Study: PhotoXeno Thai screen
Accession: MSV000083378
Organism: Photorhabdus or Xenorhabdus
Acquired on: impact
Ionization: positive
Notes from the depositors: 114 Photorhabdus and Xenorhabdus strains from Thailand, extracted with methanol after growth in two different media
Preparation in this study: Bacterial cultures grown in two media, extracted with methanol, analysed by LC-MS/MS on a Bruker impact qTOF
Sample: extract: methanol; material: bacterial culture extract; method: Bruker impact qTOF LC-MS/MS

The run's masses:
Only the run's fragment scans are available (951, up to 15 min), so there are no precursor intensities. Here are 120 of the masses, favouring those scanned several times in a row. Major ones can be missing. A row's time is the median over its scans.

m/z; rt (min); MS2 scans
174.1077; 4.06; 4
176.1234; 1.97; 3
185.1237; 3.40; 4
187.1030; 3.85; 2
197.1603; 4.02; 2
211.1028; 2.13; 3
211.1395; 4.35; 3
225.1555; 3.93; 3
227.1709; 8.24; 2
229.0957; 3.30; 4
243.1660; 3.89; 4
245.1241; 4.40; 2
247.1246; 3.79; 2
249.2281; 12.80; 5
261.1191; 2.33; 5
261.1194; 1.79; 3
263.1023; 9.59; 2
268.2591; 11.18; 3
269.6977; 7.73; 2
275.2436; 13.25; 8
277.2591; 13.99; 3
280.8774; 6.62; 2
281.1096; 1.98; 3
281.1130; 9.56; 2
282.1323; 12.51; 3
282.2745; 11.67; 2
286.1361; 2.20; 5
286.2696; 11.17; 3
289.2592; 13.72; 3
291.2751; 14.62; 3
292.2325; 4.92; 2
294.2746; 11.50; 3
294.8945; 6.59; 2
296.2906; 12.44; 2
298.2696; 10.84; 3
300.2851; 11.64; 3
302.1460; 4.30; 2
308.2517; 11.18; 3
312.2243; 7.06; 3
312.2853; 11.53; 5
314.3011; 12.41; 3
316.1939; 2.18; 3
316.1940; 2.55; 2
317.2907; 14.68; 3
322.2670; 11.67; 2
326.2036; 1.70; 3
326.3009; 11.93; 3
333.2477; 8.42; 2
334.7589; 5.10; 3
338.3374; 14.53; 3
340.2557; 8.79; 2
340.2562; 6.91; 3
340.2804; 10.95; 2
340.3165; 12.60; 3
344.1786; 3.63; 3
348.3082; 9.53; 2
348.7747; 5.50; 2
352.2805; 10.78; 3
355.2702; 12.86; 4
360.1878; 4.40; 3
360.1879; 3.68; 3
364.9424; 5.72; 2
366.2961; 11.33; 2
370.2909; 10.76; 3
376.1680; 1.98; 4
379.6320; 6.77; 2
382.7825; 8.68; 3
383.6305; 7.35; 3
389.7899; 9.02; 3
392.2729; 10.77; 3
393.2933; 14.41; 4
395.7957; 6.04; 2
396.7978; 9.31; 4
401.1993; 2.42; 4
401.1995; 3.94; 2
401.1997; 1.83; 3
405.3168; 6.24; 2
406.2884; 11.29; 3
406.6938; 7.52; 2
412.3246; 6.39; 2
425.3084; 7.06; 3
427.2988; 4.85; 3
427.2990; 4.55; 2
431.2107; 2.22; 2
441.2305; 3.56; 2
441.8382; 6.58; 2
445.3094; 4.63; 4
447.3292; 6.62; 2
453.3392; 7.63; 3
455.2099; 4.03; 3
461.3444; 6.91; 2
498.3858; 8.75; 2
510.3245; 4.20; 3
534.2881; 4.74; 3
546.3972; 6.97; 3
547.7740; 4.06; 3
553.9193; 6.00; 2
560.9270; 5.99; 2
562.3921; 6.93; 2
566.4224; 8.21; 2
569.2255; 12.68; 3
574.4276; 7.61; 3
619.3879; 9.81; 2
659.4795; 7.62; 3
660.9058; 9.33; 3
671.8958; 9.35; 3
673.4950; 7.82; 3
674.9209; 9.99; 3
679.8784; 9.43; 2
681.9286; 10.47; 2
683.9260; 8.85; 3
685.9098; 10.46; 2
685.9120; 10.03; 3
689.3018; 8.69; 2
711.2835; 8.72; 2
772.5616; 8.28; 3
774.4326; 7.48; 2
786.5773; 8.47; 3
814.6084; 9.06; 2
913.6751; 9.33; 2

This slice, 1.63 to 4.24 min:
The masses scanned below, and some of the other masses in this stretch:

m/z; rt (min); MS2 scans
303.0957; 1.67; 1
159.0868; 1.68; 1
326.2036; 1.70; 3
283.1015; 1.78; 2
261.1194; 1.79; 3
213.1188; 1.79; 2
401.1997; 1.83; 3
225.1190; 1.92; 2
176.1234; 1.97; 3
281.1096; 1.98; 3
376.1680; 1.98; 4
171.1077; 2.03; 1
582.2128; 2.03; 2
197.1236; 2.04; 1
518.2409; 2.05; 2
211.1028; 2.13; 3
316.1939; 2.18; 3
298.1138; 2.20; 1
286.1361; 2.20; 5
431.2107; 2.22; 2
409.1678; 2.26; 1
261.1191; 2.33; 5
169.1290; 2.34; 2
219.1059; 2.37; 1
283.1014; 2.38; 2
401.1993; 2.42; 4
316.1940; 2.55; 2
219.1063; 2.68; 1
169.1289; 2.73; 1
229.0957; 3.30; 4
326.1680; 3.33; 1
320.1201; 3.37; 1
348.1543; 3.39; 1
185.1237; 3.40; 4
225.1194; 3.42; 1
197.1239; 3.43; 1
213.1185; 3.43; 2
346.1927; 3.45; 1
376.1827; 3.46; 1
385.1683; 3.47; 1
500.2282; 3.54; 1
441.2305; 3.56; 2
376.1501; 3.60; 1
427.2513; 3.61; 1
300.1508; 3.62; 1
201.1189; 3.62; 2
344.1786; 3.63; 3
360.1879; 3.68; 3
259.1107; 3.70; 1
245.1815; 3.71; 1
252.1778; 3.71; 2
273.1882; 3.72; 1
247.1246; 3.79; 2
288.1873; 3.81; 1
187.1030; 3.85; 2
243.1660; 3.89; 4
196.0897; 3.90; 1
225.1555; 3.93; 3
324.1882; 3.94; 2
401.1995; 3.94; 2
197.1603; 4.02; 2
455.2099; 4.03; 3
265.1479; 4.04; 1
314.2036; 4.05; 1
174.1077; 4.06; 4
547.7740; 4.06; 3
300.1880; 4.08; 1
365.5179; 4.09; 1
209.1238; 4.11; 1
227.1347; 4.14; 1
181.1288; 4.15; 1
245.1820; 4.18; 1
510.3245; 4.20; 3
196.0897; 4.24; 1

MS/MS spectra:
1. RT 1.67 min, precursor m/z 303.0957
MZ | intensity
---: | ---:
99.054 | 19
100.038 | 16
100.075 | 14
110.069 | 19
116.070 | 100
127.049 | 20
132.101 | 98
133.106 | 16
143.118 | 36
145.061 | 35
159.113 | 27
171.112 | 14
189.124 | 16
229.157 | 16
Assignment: By mass alone: 116.070 C5H10NO2+.

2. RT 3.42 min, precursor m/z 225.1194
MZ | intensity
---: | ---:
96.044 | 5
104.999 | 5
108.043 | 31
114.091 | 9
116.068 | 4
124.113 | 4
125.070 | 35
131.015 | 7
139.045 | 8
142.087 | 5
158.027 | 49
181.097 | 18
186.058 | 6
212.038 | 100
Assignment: Composition C11H17N2O3+; not identified further. This scan alone may not settle the call. Some main peaks are unassigned, so the spectrum may be mixed.

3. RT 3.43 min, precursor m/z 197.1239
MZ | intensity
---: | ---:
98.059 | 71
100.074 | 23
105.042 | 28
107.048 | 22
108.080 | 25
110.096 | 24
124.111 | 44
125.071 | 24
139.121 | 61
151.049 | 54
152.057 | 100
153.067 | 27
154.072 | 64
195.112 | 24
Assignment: Not annotated.

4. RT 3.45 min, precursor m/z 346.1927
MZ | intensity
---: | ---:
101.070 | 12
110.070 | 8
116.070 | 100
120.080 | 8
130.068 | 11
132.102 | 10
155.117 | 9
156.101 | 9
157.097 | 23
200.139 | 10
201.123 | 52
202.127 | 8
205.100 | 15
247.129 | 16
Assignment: By mass alone: 116.070 C5H10NO2+, 101.070 C4H9N2O+.

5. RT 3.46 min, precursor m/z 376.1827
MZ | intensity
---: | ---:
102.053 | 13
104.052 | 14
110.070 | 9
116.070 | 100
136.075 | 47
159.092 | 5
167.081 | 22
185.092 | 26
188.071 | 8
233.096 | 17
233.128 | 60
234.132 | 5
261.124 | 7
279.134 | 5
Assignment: By mass alone: 116.070 C5H10NO2+, 102.053 C4H8NO2+.

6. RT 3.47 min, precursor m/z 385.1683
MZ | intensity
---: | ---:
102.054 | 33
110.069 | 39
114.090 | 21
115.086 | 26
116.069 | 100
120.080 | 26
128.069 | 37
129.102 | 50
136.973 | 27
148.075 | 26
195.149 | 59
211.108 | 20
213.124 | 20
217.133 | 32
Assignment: By mass alone: 116.069 C5H10NO2+, 115.086 C5H11N2O+, 102.054 C4H8NO2+.

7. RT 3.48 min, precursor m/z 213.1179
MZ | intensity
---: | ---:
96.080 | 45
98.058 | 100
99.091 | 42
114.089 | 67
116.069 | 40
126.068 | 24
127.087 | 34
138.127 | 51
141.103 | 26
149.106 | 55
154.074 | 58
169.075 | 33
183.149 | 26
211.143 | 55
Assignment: By mass alone: 116.069 C5H10NO2+, 99.091 C5H11N2+.

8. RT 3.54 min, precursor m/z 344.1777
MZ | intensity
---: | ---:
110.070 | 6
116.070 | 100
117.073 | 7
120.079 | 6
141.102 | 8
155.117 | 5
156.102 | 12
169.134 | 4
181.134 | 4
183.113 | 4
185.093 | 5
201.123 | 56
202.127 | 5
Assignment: Ion C15H26N3O6+, likely [M+H]+ of C15H25N3O6; structure open. (p = 0.83). Class: Carboxylic acids and derivatives.
Peaks:
  201.123: C9H17N2O3+
  185.093: C8H13N2O3+
  183.113: C9H15N2O2+
  181.134: C10H17N2O+
  169.134: C9H17N2O+
  156.102: C8H14NO2+
  155.117: C8H15N2O+
  141.102: C7H13N2O+
  120.079: C8H10N+
  116.070: C5H10NO2+
  110.070: C5H8N3+
Ranked candidates for C15H25N3O6 [M+H]+:
  0.28 Asp-Ile-Pro, CCC(C)C(NC(=O)C(N)CC(=O)O)C(=O)N1CCCC1C(=O)O
  0.05 Asp-Leu-Pro, CC(C)CC(NC(=O)C(N)CC(=O)O)C(=O)N1CCCC1C(=O)O
  0.67 none of these

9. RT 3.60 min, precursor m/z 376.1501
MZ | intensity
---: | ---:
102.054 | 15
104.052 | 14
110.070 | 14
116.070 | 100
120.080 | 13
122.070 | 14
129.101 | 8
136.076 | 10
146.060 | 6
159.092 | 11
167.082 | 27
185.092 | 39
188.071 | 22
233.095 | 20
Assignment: Ion C15H26N3O6S+, likely [M+H]+ of C15H25N3O6S; structure open. (p = 0.80).
Peaks:
  185.092: C8H13N2O3+
  167.082: C8H11N2O2+
  159.092: C10H11N2+
  146.060: C9H8NO+
  136.076: C8H10NO+
  122.070: C6H8N3+
  120.080: C8H10N+
  116.070: C5H10NO2+
  110.070: C5H8N3+
  104.052: C4H10NS+
  102.054: C4H8NO2+
Ranked candidates for C15H25N3O6S [M+H]+:
  0.43 Glu-Met-Pro, CSCCC(NC(=O)C(N)CCC(=O)O)C(=O)N1CCCC1C(=O)O
  0.57 none of these

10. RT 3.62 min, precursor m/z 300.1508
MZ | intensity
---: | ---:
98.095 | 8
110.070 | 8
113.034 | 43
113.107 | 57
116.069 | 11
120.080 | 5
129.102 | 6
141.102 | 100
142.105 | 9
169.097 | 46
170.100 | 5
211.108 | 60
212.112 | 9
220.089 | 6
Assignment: By mass alone: 116.069 C5H10NO2+, 113.107 C6H13N2+, 98.095 C6H12N+.

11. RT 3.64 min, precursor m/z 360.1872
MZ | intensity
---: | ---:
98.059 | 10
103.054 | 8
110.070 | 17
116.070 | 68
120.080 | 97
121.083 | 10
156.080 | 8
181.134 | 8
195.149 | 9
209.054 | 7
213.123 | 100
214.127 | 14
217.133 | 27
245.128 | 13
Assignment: Likely Phe-Pro-Pro, NC(Cc1ccccc1)C(=O)N1CCCC1C(=O)N1CCCC1C(=O)O or a close isomer (C19H25N3O4, [M+H]+). (p = 0.73).
Peaks:
  245.128: C14H17N2O2+
  217.133: C13H17N2O+
  213.123: C10H17N2O3+
  209.054: C9H9N2O4+
  195.149: C11H19N2O+
  181.134: C10H17N2O+
  156.080: C11H10N+
  120.080: C8H10N+
  116.070: C5H10NO2+
  110.070: C5H8N3+
  103.054: C8H7+
  98.059: C5H8NO+

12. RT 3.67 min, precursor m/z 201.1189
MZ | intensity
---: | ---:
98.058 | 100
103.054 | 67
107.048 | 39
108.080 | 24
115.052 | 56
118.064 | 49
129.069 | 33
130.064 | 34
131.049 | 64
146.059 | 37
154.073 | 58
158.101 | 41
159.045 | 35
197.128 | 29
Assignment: Unknown.

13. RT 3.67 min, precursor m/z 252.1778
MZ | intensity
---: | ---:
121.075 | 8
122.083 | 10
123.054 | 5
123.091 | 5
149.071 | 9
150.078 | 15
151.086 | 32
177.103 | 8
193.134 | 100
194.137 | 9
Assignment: No annotation.

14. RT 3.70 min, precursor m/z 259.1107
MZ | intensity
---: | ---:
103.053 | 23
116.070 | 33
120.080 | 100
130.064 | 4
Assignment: Tentative formulas, best first: C11H19N2O3S+ 0.16. By mass alone: 116.070 C5H10NO2+.

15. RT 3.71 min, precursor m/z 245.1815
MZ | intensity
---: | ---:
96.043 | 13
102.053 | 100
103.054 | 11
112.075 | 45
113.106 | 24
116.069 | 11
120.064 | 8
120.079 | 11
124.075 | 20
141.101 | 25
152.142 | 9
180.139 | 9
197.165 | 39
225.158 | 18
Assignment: Tentative formulas, best first: C12H25N2O3+ 0.31. By mass alone: 116.069 C5H10NO2+.

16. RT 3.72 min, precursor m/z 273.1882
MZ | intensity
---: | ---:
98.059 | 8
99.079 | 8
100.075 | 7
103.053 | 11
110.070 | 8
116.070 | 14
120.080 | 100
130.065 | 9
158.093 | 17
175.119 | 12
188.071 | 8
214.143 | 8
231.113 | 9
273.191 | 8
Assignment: Tentative formulas, best first: C12H25N4O3+ 0.31.

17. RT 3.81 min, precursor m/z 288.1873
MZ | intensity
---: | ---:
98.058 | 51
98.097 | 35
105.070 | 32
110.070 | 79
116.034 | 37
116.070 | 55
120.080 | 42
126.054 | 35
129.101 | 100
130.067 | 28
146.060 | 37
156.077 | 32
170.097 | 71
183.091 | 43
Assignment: By mass alone: 98.097 C6H12N+.

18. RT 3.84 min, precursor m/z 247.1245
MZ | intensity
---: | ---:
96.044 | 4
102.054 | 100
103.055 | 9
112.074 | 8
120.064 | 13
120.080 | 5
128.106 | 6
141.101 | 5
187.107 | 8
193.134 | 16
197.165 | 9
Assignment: By mass alone: 120.064 C4H10NO3+.

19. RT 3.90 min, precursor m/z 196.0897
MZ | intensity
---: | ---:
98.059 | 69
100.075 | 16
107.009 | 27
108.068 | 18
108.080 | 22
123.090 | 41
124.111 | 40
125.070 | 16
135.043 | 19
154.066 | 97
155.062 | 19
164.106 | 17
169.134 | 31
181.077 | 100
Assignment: No confident match or formula.

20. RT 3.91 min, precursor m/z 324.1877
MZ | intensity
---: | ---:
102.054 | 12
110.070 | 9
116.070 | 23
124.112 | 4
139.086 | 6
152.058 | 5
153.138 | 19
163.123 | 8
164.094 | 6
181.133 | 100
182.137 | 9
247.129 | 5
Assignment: Ion formula probably C16H26N3O4+. This scan alone may not settle the call. (p = 0.70).
Peaks:
  247.129: C15H19O3+ loss of CH7N3O
  181.133: C10H17N2O+
  163.123: C10H15N2+
  153.138: C9H17N2+
  139.086: C7H11N2O+
  124.112: C8H14N+
  116.070: C5H10NO2+
  110.070: C5H8N3+
  102.054: C4H8NO2+

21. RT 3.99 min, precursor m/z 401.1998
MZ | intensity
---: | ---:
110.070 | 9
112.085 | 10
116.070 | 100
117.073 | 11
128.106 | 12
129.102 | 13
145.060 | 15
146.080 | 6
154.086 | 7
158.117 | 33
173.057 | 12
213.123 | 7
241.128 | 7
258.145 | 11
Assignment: Ion C17H29N4O7+, likely [M+H]+ of C17H28N4O7; structure open. (p = 0.90).
Peaks:
  213.123: C10H17N2O3+
  158.117: C8H16NO2+
  154.086: C8H12NO2+
  146.080: C6H12NO3+
  145.060: C5H9N2O3+
  128.106: C7H14NO+
  116.070: C5H10NO2+
  112.085: C5H10N3+
  110.070: C5H8N3+

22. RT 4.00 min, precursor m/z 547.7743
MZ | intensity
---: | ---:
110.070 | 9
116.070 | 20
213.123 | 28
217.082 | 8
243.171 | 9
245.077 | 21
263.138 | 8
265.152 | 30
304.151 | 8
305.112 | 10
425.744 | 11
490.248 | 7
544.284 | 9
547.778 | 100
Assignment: By mass alone: 116.070 C5H10NO2+.

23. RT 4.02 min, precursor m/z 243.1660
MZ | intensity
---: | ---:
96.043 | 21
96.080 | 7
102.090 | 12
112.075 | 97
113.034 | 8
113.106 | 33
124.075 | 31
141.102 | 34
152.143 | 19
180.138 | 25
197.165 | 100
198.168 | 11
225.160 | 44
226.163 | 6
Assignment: Ion C12H23N2O3+, likely [M+H]+ of C12H22N2O3; structure open. (p = 0.83).
Peaks:
  225.160: C12H21N2O2+ loss of H2O
  197.165: C11H21N2O+ loss of CH2O2
  180.138: C11H18NO+ loss of CH5NO2
  152.143: C10H18N+ loss of C2H5NO3
  141.102: C7H13N2O+
  124.075: C7H10NO+
  113.106: C6H13N2+
  113.034: C4H5N2O2+
  112.075: C6H10NO+
  102.090: C5H12NO+
  96.080: C6H10N+
  96.043: C5H6NO+

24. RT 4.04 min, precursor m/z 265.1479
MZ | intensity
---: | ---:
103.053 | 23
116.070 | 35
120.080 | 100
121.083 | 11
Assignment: Ion C12H22N2NaO3+, likely [M+Na]+ of C12H22N2O3; structure open. This ion alone may not settle the call. (p = 0.71).
Peaks:
  120.080: C8H10N+
  116.070: C5H10NO2+
  103.053: C8H7+

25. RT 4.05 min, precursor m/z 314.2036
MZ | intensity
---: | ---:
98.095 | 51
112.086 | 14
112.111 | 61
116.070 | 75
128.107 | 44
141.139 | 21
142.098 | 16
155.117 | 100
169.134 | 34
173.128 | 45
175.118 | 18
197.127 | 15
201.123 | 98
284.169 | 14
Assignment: Composition C15H28N3O4+; not identified further. (p = 0.96). Class: Carboxylic acids and derivatives. This scan alone may not settle the call.
Peaks:
  201.123: C9H17N2O3+
  197.127: C10H17N2O2+
  173.128: C8H17N2O2+
  169.134: C9H17N2O+
  155.117: C8H15N2O+
  142.098: C6H12N3O+
  141.139: C8H17N2+
  128.107: C7H14NO+
  116.070: C5H10NO2+
  112.111: C7H14N+
  112.086: C5H10N3+
  98.095: C6H12N+

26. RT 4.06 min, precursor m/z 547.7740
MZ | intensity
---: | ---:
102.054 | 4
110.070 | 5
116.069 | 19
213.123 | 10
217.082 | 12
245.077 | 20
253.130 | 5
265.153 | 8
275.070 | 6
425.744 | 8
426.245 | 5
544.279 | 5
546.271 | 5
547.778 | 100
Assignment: By mass alone: 116.069 C5H10NO2+, 102.054 C4H8NO2+.

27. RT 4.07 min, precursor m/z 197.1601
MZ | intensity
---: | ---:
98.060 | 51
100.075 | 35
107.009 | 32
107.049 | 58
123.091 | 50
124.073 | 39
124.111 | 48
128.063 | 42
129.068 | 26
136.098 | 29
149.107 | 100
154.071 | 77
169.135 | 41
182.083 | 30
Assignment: Not annotated.

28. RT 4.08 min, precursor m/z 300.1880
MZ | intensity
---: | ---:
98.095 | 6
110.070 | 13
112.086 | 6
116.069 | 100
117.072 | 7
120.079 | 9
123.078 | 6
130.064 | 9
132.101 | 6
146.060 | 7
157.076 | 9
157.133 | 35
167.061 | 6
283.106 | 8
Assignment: Ion formula probably C14H26N3O4+. (p = 0.62).
Peaks:
  157.133: C8H17N2O+
  157.076: C10H9N2+
  146.060: C9H8NO+
  132.101: C6H14NO2+
  130.064: C9H8N+
  120.079: C8H10N+
  116.069: C5H10NO2+
  112.086: C5H10N3+
  110.070: C5H8N3+
  98.095: C6H12N+
Ranked candidates for C14H25N3O4 [M+H]+:
  0.14 Leu-Ala-Pro, CC(C)CC(N)C(=O)NC(C)C(=O)N1CCCC1C(=O)O
  0.11 Ala-Leu-Pro, CC(C)CC(NC(=O)C(C)N)C(=O)N1CCCC1C(=O)O
  0.11 Ala-Ile-Pro, CCC(C)C(NC(=O)C(C)N)C(=O)N1CCCC1C(=O)O
  0.10 Ile-Ala-Pro, CCC(C)C(N)C(=O)NC(C)C(=O)N1CCCC1C(=O)O
  0.54 none of these

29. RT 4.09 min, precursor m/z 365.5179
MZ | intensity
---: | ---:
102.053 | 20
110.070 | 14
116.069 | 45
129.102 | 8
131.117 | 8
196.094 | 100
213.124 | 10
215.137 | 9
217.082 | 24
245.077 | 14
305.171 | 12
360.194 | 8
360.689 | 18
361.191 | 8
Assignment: By mass alone: 116.069 C5H10NO2+, 102.053 C4H8NO2+.

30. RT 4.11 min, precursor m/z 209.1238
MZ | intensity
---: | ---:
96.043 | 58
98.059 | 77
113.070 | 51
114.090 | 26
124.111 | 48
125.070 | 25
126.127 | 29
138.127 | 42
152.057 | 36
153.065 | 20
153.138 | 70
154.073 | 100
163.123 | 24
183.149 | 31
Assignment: By mass alone: 126.127 C8H16N+.

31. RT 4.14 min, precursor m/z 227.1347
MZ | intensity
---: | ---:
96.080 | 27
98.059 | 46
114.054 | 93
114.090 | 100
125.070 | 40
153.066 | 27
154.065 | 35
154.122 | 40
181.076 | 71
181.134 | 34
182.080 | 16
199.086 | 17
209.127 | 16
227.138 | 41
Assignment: Ion C11H19N2O3+, likely [M+H]+ of C11H18N2O3; structure open. (p = 0.80).
Peaks:
  227.138: C11H19N2O3+ (precursor)
  209.127: C11H17N2O2+ loss of H2O
  181.134: C10H17N2O+ loss of CH2O2
  154.122: C9H16NO+ loss of C2H3NO2
  153.066: C7H9N2O2+ loss of C4H10O
  125.070: C6H9N2O+
  114.090: C6H12NO+
  114.054: C5H8NO2+
  98.059: C5H8NO+
  96.080: C6H10N+

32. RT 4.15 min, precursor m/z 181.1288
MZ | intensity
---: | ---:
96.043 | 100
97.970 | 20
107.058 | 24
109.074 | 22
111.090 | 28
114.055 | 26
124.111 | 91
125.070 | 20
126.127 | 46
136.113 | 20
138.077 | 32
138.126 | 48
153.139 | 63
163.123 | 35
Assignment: By mass alone: 126.127 C8H16N+.

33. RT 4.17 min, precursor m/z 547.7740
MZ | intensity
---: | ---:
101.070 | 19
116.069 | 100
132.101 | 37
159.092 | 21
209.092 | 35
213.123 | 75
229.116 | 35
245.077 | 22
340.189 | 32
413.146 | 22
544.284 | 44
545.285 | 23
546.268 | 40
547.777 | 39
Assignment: By mass alone: 116.069 C5H10NO2+, 101.070 C4H9N2O+.

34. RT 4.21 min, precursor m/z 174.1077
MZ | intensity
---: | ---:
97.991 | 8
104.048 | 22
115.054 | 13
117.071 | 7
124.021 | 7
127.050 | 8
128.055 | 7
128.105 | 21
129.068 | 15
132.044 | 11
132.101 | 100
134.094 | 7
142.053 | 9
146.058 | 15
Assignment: No confident match or formula.

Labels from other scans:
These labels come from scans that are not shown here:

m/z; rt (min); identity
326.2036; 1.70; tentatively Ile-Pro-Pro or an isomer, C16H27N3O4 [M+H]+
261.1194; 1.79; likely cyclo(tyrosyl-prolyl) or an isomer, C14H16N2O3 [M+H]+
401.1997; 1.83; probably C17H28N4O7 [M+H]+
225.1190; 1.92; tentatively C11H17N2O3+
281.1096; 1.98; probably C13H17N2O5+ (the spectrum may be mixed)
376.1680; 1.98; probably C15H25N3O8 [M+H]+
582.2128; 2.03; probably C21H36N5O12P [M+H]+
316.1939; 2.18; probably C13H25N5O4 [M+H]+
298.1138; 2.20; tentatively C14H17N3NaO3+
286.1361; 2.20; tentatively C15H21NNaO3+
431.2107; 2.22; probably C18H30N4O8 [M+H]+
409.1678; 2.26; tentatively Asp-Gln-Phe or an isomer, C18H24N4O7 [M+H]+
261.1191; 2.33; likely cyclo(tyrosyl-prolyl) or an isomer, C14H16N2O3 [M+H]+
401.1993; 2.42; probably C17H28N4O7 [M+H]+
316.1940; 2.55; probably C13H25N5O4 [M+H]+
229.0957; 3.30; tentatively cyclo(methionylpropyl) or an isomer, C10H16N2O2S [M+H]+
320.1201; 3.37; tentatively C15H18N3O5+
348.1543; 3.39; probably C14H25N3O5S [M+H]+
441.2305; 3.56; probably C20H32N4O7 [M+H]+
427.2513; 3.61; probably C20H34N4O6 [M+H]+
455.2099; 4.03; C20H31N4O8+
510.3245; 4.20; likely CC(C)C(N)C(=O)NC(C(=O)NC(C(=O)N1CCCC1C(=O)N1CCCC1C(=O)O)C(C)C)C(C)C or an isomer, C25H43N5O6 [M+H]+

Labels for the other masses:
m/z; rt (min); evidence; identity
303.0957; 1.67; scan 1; unassigned
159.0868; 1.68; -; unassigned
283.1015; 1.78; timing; probably [M+Na]+ of the molecule that gives 261.1194 (likely cyclo(tyrosyl-prolyl) or an isomer)
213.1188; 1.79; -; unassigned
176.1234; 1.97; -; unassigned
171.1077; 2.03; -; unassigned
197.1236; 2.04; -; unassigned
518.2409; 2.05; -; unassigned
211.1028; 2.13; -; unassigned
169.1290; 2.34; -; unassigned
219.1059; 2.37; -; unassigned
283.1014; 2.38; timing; probably [M+Na]+ of the molecule that gives 261.1191 (likely cyclo(tyrosyl-prolyl) or an isomer)
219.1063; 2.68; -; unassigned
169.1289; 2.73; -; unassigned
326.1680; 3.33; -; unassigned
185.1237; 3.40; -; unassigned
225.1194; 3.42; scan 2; probably C11H17N2O3+ (the spectrum may be mixed)
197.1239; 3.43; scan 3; unassigned
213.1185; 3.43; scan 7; unassigned
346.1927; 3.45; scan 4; unassigned
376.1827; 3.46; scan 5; unassigned
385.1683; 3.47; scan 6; unassigned
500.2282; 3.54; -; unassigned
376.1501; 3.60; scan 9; probably C15H25N3O6S [M+H]+
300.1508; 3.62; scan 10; unassigned
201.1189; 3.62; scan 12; unassigned
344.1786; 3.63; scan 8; probably C15H25N3O6 [M+H]+
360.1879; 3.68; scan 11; likely Phe-Pro-Pro or an isomer, C19H25N3O4 [M+H]+
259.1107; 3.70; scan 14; unassigned
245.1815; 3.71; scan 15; unassigned
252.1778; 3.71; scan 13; unassigned
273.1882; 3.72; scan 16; unassigned
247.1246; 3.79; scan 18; unassigned
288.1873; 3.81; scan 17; unassigned
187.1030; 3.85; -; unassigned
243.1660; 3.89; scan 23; probably C12H22N2O3 [M+H]+
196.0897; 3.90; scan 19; unassigned
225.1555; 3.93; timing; probably [M+H-H2O]+ of the molecule that gives 243.1660 (C12H22N2O3)
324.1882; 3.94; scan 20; tentatively C16H26N3O4+
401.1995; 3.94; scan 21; probably C17H28N4O7 [M+H]+
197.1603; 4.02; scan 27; unassigned
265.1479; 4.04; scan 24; probably C12H22N2O3 [M+Na]+
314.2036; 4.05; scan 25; probably C15H28N3O4+
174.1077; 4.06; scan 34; unassigned
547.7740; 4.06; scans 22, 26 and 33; unassigned
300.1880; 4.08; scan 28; tentatively C14H26N3O4+
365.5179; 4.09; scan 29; unassigned
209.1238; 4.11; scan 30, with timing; probably [M+H-H2O]+ of the molecule that gives 227.1347 (C11H18N2O3)
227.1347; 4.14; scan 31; probably C11H18N2O3 [M+H]+
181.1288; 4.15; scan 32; unassigned
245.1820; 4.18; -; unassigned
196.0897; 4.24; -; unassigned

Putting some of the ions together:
- At 1.79 min, 2 masses probably come from one molecule, likely cyclo(tyrosyl-prolyl) or an isomer (C14H16N2O3): 261.1194 [M+H]+ and 283.1015 [M+Na]+.
- At 2.33 min, 2 masses probably come from one molecule, likely cyclo(tyrosyl-prolyl) or an isomer (C14H16N2O3): 261.1191 [M+H]+ and 283.1014 [M+Na]+.
- At 3.89 min, 2 masses probably come from one molecule, C12H22N2O3: 243.1660 [M+H]+ and 225.1555 [M+H-H2O]+.
- At 4.14 min, 2 masses probably come from one molecule, C11H18N2O3: 227.1347 [M+H]+ and 209.1238 [M+H-H2O]+.